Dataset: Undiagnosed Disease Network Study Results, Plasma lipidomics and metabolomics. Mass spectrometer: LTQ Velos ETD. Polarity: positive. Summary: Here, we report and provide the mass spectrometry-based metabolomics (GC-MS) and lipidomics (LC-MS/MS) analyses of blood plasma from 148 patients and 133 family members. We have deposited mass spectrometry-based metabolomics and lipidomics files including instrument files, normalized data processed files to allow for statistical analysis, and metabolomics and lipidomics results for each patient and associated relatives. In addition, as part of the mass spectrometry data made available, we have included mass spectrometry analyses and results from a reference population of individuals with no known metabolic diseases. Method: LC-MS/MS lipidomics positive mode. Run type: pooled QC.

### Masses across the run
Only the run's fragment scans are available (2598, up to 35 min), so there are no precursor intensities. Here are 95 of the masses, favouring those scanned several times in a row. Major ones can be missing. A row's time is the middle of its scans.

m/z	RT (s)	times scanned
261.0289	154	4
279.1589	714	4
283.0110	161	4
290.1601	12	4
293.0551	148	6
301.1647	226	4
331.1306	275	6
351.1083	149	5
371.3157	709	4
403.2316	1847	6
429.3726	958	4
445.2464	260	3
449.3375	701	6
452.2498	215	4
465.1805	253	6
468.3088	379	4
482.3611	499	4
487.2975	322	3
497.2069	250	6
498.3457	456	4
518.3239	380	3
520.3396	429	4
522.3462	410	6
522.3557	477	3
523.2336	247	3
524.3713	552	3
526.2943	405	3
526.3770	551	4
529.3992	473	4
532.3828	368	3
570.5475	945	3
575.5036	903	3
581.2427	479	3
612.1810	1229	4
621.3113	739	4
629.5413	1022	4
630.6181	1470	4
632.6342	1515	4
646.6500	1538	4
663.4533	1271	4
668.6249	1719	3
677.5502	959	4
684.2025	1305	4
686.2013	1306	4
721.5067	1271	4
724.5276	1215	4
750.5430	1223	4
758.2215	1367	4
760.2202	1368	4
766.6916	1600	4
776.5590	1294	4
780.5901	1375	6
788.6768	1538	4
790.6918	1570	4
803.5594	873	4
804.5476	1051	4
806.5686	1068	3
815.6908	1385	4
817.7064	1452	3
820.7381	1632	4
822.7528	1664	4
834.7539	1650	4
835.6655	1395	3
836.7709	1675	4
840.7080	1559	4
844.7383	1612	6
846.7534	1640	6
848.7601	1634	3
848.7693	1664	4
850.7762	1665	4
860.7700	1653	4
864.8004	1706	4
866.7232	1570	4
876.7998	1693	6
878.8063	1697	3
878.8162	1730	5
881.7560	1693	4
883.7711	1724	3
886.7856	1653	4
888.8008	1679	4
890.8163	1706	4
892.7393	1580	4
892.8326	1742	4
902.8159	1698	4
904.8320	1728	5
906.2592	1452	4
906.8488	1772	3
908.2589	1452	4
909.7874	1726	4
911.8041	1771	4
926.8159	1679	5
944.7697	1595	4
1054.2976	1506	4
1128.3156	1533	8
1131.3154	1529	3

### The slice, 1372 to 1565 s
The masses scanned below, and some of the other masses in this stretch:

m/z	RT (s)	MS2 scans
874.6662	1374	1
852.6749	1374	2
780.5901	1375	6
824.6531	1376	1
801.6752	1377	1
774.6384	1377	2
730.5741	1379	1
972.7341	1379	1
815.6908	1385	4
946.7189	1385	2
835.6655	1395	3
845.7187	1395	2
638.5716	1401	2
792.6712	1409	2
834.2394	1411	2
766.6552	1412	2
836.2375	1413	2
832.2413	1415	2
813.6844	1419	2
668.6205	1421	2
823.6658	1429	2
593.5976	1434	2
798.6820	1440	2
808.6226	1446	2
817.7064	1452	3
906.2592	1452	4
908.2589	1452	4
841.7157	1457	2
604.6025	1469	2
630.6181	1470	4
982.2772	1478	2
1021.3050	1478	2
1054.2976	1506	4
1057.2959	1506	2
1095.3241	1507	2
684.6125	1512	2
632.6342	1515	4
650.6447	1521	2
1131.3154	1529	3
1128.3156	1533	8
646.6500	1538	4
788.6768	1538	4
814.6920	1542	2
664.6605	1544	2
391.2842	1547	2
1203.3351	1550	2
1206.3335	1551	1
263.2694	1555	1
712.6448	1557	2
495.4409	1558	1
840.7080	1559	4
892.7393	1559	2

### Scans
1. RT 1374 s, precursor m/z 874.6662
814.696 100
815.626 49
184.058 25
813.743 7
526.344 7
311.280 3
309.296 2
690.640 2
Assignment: Ion formula probably C52H93NO7P+. A better scan would help confirm this.

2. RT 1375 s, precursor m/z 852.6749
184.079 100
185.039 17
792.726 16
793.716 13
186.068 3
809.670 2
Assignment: Ion formula C50H93NO7P+; adduct and structure open. The selected precursor is its M+2 isotope peak.

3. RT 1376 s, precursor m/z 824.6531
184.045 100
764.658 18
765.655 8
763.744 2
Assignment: Ion formula probably C48H91NO7P+. A better scan would help confirm this.

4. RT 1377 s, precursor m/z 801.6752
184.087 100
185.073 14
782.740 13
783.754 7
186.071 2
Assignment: Ion formula probably C46H92N2O6P+. The selected precursor is its M+2 isotope peak.

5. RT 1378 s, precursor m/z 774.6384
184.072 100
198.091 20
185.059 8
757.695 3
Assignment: Ion formula probably C44H89NO7P+.

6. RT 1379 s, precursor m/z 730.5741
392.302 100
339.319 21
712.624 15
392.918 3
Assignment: Ion formula C41H81NO7P+; adduct and structure open.

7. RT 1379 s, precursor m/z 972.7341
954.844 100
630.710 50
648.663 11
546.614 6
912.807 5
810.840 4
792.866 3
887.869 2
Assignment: Ion formula probably C54H102NO13+. A better scan would help confirm this. Much of the strong signal is not assigned to this ion.

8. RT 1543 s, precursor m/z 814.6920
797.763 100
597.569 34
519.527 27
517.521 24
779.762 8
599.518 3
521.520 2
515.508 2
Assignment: Ion formula C51H92NO6+; adduct and structure open. A better scan would help confirm this. Much of the strong signal is not assigned to this ion.

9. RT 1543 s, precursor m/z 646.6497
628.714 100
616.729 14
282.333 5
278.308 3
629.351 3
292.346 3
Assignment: Ion formula C43H84NO2+; adduct and structure open. A better scan would help confirm this. Much of the strong signal is not assigned to this ion.

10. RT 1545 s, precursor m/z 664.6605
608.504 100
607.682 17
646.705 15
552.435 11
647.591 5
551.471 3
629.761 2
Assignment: Ion formula C43H86NO3+; adduct and structure open. A better scan would help confirm this. Much of the strong signal is not assigned to this ion.

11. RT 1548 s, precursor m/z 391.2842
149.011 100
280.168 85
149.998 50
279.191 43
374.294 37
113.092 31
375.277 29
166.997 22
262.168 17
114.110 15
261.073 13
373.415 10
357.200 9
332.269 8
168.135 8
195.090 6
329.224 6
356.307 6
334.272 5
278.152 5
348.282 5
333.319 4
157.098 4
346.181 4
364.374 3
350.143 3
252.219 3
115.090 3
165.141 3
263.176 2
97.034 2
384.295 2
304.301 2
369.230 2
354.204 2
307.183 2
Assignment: Ion formula probably C24H39O4+. Much of the strong signal is not assigned to this ion.

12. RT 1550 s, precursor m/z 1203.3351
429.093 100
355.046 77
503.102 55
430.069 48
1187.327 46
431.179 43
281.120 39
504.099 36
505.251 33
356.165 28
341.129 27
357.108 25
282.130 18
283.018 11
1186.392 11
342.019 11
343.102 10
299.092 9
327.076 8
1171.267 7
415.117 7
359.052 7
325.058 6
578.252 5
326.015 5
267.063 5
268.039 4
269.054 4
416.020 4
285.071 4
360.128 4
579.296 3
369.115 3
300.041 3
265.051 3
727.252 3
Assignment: Reads as siloxane background ion. A better scan would help confirm this. (p = 0.93)

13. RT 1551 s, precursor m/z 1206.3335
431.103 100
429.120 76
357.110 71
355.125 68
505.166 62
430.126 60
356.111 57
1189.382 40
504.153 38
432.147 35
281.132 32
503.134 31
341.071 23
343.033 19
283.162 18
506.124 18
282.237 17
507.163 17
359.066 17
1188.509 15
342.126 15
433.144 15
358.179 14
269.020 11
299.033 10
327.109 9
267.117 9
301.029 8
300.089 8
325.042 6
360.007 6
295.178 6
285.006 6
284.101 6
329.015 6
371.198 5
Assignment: Reads as siloxane background ion. A better scan would help confirm this. (p = 0.93)

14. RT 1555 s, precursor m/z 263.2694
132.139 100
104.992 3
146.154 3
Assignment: Ion formula probably C14H35N2O2+. (p = 0.74).
Annotated peaks: 132.139 = C7H18NO+

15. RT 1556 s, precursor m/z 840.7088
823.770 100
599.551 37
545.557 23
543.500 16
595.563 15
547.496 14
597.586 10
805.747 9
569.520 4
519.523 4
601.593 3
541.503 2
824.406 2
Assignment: Ion formula probably C53H94NO6+. A better scan would help confirm this.

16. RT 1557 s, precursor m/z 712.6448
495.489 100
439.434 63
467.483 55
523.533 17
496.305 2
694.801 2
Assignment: Ion formula C43H86NO6+; adduct and structure open. A better scan would help confirm this.

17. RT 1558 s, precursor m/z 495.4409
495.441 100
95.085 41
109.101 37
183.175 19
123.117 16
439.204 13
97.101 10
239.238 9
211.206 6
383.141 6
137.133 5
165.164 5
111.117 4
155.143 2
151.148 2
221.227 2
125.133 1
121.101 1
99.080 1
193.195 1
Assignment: Ion formula probably C31H59O4+.
Annotated peaks: 95.085 = C7H11+ | 97.101 = C7H13+ | 109.101 = C8H13+ | 111.117 = C8H15+ | 123.117 = C9H15+ | 137.133 = C10H17+ | 151.148 = C11H19+ | 155.143 = C10H19O+ | 165.164 = C12H21+ | 183.175 = C12H23O+ | 211.206 = C14H27O+ | 239.238 = C16H31O+ | 495.441 = precursor

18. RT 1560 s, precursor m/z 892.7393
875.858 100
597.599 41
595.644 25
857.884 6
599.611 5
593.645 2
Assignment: Ion formula probably C57H98NO6+. Much of the strong signal is not assigned to this ion.

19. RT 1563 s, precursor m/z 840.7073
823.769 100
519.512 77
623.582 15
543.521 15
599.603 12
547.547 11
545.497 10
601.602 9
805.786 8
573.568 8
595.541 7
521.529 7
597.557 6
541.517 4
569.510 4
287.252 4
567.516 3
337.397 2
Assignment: Ion formula probably C53H94NO6+. A better scan would help confirm this.

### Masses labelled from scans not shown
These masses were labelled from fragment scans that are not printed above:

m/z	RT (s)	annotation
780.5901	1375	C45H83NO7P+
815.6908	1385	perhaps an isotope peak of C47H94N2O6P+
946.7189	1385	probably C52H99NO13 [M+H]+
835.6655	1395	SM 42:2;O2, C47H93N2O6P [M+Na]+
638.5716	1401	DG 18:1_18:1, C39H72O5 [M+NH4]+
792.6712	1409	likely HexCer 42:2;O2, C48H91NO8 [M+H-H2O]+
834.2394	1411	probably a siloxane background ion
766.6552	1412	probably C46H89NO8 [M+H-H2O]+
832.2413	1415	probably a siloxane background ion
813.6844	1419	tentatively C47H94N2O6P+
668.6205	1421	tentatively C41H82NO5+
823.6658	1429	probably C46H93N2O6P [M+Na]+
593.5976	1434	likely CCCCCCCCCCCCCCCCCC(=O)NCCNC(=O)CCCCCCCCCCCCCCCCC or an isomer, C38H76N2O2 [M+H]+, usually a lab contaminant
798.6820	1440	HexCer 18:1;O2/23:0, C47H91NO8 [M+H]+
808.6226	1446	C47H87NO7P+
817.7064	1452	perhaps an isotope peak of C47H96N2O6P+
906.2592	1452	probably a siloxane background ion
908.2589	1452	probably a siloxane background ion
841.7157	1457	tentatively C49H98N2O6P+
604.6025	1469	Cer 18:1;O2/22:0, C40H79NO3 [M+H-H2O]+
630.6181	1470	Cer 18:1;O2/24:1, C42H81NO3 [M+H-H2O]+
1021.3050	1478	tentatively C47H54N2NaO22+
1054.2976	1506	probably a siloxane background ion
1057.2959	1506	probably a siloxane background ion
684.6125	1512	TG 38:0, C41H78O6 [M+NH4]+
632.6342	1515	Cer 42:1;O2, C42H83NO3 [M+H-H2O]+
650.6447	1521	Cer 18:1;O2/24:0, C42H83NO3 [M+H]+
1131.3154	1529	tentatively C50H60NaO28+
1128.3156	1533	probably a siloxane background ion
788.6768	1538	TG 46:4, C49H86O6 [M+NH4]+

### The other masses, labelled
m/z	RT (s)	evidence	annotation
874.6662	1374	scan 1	tentatively C52H93NO7P+
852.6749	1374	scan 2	perhaps an isotope peak of C50H93NO7P+
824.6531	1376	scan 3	tentatively C48H91NO7P+
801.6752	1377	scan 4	perhaps an isotope peak of C46H92N2O6P+
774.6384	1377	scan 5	tentatively C44H89NO7P+
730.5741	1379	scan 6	probably C41H81NO7P+
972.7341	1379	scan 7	tentatively C54H102NO13+ (the spectrum may be mixed)
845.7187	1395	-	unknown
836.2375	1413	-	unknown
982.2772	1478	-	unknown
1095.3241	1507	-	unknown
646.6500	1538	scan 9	probably C43H84NO2+ (the spectrum may be mixed)
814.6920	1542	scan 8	probably C51H92NO6+ (the spectrum may be mixed)
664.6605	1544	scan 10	probably C43H86NO3+ (the spectrum may be mixed)
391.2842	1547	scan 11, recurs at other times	tentatively C24H39O4+ (the spectrum may be mixed) (perhaps background, or a peak's tail)
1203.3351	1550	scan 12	probably a siloxane background ion
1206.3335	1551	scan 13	probably a siloxane background ion
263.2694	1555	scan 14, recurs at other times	tentatively C14H35N2O2+ (perhaps background, or a peak's tail)
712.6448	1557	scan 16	probably C43H86NO6+
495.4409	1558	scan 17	tentatively C31H59O4+
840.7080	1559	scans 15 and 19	tentatively C53H94NO6+
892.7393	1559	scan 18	tentatively C57H98NO6+ (the spectrum may be mixed)